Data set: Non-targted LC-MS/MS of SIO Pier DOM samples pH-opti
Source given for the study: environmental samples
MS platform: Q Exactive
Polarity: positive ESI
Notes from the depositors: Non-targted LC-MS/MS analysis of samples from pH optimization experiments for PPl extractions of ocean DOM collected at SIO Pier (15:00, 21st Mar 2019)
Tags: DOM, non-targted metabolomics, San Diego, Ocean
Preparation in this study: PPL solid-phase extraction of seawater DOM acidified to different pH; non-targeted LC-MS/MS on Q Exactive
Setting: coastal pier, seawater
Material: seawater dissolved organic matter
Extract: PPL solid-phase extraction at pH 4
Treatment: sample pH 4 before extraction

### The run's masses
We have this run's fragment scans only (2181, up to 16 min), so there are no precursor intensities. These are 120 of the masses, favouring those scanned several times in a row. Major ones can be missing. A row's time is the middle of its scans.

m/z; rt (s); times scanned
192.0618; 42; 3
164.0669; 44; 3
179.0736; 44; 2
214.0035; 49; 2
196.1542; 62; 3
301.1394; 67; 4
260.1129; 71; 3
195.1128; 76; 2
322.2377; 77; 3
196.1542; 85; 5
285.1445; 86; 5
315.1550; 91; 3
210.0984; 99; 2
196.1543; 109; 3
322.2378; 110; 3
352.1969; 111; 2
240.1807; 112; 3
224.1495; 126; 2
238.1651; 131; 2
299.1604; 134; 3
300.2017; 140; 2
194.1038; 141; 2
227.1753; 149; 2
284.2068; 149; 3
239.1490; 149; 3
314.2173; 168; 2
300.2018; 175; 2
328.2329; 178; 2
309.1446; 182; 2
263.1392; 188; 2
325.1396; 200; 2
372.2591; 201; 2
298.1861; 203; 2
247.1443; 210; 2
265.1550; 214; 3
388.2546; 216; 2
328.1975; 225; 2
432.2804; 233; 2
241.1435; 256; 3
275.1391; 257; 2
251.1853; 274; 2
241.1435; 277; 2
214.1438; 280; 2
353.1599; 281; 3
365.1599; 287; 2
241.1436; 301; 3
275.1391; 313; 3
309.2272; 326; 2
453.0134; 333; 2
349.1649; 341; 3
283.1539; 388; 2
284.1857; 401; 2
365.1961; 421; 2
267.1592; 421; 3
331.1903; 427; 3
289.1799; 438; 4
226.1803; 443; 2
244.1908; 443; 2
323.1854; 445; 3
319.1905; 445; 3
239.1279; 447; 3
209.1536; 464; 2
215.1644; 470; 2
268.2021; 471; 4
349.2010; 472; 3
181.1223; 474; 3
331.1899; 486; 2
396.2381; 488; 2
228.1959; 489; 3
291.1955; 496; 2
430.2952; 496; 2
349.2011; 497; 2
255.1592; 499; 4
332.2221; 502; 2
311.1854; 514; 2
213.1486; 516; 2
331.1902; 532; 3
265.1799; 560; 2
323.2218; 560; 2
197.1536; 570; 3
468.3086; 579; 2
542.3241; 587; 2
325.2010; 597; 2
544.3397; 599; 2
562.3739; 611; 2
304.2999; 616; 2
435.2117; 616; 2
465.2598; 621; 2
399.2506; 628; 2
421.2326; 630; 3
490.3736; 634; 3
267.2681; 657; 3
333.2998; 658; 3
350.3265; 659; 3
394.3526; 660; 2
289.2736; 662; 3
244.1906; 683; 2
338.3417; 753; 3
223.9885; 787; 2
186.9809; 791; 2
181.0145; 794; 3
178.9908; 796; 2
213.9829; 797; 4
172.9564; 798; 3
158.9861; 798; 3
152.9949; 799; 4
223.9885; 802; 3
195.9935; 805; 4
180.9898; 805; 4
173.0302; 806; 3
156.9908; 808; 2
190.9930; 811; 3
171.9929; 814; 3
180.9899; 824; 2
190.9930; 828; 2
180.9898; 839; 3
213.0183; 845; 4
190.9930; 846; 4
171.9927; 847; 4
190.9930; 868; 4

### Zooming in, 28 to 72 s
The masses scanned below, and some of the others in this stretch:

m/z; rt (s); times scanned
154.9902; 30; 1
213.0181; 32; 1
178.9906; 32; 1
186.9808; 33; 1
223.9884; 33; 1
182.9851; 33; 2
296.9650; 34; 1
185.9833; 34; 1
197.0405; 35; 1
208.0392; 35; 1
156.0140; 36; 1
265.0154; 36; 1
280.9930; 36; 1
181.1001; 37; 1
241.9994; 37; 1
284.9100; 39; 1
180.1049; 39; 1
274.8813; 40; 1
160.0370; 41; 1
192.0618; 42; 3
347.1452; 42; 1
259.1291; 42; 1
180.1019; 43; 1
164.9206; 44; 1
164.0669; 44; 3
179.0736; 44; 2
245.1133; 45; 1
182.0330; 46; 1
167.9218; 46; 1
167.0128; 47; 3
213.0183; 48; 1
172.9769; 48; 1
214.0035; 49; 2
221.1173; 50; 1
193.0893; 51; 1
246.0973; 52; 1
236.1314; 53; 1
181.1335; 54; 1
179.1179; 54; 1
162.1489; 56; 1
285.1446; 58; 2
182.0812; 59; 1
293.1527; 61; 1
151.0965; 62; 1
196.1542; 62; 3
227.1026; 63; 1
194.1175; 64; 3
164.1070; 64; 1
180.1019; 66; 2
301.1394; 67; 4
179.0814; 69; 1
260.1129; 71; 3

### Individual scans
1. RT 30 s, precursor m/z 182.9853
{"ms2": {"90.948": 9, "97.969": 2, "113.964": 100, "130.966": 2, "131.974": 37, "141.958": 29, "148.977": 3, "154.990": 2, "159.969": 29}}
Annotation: Likely inorganic or metal-containing ion. Confidence 0.80.

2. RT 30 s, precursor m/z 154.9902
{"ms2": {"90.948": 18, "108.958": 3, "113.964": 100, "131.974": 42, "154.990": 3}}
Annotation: Likely inorganic or metal-containing ion. Confidence 0.80.

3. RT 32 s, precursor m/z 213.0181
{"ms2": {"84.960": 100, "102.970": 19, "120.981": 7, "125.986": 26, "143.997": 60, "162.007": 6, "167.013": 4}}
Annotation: Probably not a sample metabolite as such: calcium adduct ion, CaC6H9N2O4+. Confidence 0.89.

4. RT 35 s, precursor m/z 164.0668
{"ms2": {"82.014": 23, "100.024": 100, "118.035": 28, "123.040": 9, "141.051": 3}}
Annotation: Probably not a sample metabolite as such: magnesium adduct ion, MgC6H10N3O+. Confidence 0.56.

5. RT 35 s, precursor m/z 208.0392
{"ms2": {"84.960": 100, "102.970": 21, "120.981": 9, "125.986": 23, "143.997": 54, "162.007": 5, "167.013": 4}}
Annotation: Probably not a sample metabolite as such: calcium adduct ion, CaC7H10N3O2+. Confidence 0.80.

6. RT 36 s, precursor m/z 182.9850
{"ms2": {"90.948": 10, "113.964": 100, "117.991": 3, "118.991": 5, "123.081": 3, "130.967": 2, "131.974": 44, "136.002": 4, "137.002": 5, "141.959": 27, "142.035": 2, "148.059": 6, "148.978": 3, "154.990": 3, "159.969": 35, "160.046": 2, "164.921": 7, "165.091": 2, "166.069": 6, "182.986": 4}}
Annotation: Likely inorganic or metal-containing ion. Confidence 0.80.

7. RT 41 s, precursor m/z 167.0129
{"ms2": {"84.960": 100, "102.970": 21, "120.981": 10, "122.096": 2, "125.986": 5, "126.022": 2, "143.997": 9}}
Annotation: Likely inorganic or metal-containing ion. Confidence 0.80.

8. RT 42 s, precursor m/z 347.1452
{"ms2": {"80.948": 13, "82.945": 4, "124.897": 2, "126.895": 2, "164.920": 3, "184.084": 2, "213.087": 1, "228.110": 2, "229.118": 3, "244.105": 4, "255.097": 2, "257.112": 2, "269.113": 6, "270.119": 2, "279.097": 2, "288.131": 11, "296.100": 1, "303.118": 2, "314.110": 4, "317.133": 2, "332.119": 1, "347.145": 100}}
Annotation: Likely formula C14H22N2O8 ([M+H]+, ion C14H23N2O8+). Confidence 0.93. Likely class: Carboxylic acids and derivatives.
Chance of each structure for C14H22N2O8 [M+H]+:
- 12% Porphyra-334, COC1=C(NC(C(=O)O)C(C)O)CC(O)(CO)CC1=NCC(=O)O
- 88% none of these
Peak assignments:
- 184.084 = C8H12N2O3+•
- 213.087 = C9H13N2O4+
- 228.110 = C10H16N2O4+•
- 229.118 = C10H17N2O4+
- 244.105 = C10H16N2O5+•
- 255.097 = C11H15N2O5+
- 257.112 = C11H17N2O5+
- 269.113 = C12H17N2O5+
- 279.097 = C13H15N2O5+
- 288.131 = C12H20N2O6+•
- 303.118 = C12H19N2O7+
- 314.110 = C13H18N2O7+•
- 347.145 = C14H23N2O8+ precursor

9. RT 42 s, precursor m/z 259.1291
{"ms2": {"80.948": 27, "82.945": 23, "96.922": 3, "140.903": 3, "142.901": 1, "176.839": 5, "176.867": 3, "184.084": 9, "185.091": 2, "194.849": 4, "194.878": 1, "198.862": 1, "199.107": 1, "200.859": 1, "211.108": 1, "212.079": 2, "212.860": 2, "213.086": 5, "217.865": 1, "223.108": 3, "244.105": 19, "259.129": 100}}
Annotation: Likely formula C11H18N2O5 ([M+H]+, ion C11H19N2O5+).

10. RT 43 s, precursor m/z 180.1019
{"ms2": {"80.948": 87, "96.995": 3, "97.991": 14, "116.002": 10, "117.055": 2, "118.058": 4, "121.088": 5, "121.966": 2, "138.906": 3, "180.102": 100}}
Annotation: Best ion formula, uncertain: C10H14NO2+. Some main peaks are unassigned, so the spectrum may be mixed.

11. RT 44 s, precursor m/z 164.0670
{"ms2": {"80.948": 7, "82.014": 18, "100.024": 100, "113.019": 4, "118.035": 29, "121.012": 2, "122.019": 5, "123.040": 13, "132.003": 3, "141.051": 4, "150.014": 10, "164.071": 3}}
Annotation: Probably not a sample metabolite as such: magnesium adduct ion, MgC6H10N3O+. Confidence 0.56.

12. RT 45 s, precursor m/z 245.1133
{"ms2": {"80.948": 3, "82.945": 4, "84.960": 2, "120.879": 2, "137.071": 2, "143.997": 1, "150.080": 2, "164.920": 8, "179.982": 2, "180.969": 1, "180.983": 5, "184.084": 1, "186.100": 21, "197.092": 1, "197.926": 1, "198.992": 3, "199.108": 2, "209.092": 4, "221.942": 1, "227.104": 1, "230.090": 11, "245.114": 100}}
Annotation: Tentatively Palythine, COC1=C(N)CC(O)(CO)CC1=NCC(=O)O (C10H16N2O5, [M+H]+). Confidence 0.51. Likely class: Carboxylic acids and derivatives.
Chance of each structure for C10H16N2O5 [M+H]+:
- 51% Palythine, COC1=C(N)CC(O)(CO)CC1=NCC(=O)O
- 49% none of these
Peak assignments:
- 137.071 = C7H9N2O+
- 197.092 = C9H13N2O3+
- 199.108 = C9H15N2O3+
- 209.092 = C10H13N2O3+
- 230.090 = C9H14N2O5+•
- 245.114 = C10H17N2O5+ precursor

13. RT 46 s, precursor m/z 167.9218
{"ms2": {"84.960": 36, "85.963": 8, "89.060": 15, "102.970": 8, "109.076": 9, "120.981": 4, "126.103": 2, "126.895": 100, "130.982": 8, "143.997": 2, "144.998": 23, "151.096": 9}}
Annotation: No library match. No formula scored well.

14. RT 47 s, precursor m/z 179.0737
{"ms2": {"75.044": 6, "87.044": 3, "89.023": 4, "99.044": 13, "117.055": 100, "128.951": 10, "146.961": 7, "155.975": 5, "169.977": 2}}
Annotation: [M]+ of C7H15O3S: (4-carboxy-3-hydroxybutyl)-dimethylsulfanium, C[S+](C)CCC(O)CC(=O)O, or an isomer much like it. Confidence 0.94.
Peak assignments:
- 75.044 = C3H7O2+
- 99.044 = C5H7O2+
- 117.055 = C5H9O3+

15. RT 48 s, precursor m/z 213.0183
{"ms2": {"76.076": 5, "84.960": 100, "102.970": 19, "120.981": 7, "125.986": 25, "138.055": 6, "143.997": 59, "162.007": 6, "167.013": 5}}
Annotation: Probably not a sample metabolite as such: calcium adduct ion, CaC6H9N2O4+. Confidence 0.89.

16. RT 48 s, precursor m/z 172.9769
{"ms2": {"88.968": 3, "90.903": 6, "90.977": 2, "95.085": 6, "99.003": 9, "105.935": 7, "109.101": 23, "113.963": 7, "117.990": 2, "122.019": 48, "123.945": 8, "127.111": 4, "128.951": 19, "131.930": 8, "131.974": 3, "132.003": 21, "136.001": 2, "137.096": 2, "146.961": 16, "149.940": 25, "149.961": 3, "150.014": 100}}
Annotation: Likely inorganic or metal-containing ion. Confidence 0.80.

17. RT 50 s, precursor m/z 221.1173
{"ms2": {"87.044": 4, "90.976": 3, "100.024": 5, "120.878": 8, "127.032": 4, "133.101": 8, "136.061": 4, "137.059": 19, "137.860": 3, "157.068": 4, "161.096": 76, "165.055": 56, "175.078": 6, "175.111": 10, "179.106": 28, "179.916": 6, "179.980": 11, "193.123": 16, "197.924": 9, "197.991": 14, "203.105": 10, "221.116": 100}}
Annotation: Likely formula C13H16O3 ([M+H]+, ion C13H17O3+). Confidence 0.78.
Chance of each structure for C13H16O3 [M+H]+:
- 29% CC(=O)C=CC12OC1(C)C=CC(=O)C2(C)C
- 5% 7-tert-butyl-1-oxaspiro[4.5]deca-6,9-diene-2,8-dione, CC(C)(C)C1=CC2(C=CC1=O)CCC(=O)O2
- 66% none of these
Peak assignments:
- 87.044 = C4H7O2+
- 133.101 = C10H13+
- 137.059 = C8H9O2+
- 161.096 = C11H13O+
- 165.055 = C9H9O3+
- 175.111 = C12H15O+
- 179.106 = C11H15O2+
- 193.123 = C12H17O2+
- 221.116 = C13H17O3+ precursor

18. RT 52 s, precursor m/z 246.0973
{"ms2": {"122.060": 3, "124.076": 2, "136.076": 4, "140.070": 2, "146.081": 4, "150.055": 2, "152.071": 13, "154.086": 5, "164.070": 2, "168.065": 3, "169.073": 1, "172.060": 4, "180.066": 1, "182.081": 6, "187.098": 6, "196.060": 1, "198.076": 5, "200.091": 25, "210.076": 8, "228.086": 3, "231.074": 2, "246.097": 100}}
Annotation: Tentatively Mycosporine glycine, COC1=C(NCC(=O)O)CC(O)(CO)CC1=O (C10H15NO6, [M+H]+). Confidence 0.53.
Chance of each structure for C10H15NO6 [M+H]+:
- 53% Mycosporine glycine, COC1=C(NCC(=O)O)CC(O)(CO)CC1=O
- 47% none of these
Peak assignments:
- 122.060 = C7H8NO+
- 124.076 = C7H10NO+
- 136.076 = C8H10NO+
- 140.070 = C7H10NO2+
- 146.081 = C6H12NO3+
- 150.055 = C8H8NO2+
- 152.071 = C8H10NO2+
- 154.086 = C8H12NO2+
- 164.070 = C9H10NO2+
- 168.065 = C8H10NO3+
- 172.060 = C7H10NO4+
- 180.066 = C9H10NO3+
- 182.081 = C9H12NO3+
- 196.060 = C9H10NO4+
- 198.076 = C9H12NO4+
- 200.091 = C9H14NO4+
- 210.076 = C10H12NO4+
- 228.086 = C10H14NO5+
- 246.097 = C10H16NO6+ precursor

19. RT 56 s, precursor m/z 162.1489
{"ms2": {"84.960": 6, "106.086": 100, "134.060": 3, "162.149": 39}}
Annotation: Likely formula C8H19NO2 ([M+H]+, ion C8H20NO2+). Confidence 0.81.
Peak assignments:
- 106.086 = C4H12NO2+
- 162.149 = C8H20NO2+ precursor

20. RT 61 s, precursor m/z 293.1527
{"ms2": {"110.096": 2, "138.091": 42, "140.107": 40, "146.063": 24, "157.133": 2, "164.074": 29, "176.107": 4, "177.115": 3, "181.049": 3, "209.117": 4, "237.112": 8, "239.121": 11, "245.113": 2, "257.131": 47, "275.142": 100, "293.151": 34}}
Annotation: Likely formula C12H24N2O4S ([M+H]+, ion C12H25N2O4S+). Confidence 0.75.
Peak assignments:
- 138.091 = C8H12NO+
- 140.107 = C8H14NO+
- 146.063 = C6H12NOS+
- 164.074 = C6H14NO2S+
- 209.117 = C12H17O3+
- 239.121 = C12H19N2OS+
- 257.131 = C12H21N2O2S+
- 275.142 = C12H23N2O3S+
- 293.151 = C12H25N2O4S+ precursor

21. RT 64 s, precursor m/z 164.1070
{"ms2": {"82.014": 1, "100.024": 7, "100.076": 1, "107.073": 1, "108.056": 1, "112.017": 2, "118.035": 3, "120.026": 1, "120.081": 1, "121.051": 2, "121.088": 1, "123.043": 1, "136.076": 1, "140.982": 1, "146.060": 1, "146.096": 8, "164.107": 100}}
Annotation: Ion formula C10H14NO+; adduct and structure open.

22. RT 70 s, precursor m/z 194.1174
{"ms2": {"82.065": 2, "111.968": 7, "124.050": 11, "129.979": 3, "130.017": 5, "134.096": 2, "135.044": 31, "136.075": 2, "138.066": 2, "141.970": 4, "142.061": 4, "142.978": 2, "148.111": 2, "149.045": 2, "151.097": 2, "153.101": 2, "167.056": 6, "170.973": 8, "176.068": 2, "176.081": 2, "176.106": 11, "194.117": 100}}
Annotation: Likely formula C11H15NO2 ([M+H]+, ion C11H16NO2+).

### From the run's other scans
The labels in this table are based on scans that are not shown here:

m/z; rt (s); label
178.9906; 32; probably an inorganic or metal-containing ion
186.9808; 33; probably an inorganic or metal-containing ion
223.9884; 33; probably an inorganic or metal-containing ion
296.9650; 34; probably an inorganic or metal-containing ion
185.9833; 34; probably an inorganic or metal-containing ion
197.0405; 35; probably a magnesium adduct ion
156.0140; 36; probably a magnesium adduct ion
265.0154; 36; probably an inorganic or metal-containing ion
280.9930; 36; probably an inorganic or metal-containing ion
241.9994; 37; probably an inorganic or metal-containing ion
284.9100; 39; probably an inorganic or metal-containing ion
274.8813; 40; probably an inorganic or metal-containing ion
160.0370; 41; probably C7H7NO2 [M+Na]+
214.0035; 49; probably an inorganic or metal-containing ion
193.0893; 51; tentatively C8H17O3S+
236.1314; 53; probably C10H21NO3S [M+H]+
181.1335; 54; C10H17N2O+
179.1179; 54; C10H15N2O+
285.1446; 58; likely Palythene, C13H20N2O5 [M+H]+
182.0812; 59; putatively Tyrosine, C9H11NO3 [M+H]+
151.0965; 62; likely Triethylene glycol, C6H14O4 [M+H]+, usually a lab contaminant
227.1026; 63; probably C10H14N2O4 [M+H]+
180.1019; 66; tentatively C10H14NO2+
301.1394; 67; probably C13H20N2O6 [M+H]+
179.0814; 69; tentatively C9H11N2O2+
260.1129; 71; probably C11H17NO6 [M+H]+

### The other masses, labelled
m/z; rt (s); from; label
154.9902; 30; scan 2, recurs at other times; probably an inorganic or metal-containing ion (perhaps background, or a peak's tail)
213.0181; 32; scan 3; probably a calcium adduct ion
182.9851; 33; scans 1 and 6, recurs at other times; probably an inorganic or metal-containing ion (perhaps background, or a peak's tail)
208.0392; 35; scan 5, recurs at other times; probably a calcium adduct ion (perhaps background, or a peak's tail)
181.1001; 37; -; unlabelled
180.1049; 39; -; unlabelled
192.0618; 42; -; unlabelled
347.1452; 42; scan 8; probably C14H22N2O8 [M+H]+
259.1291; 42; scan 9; probably C11H18N2O5 [M+H]+
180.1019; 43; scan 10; tentatively C10H14NO2+ (the spectrum may be mixed)
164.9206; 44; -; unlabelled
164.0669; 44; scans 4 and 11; probably a magnesium adduct ion
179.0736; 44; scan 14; (4-carboxy-3-hydroxybutyl)-dimethylsulfanium or an isomer, C7H15O3S [M]+
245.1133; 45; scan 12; tentatively Palythine, C10H16N2O5 [M+H]+
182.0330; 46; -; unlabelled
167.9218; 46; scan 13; unlabelled
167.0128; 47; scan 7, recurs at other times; probably an inorganic or metal-containing ion (perhaps background, or a peak's tail)
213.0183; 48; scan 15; probably a calcium adduct ion
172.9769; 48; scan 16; probably an inorganic or metal-containing ion
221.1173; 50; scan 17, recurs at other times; probably C13H16O3 [M+H]+ (perhaps background, or a peak's tail)
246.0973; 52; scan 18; tentatively Mycosporine glycine, C10H15NO6 [M+H]+
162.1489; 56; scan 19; probably C8H19NO2 [M+H]+
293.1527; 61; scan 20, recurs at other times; probably C12H24N2O4S [M+H]+ (perhaps background, or a peak's tail)
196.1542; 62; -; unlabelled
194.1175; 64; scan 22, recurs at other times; probably C11H15NO2 [M+H]+ (perhaps background, or a peak's tail)
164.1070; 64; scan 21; probably C10H14NO+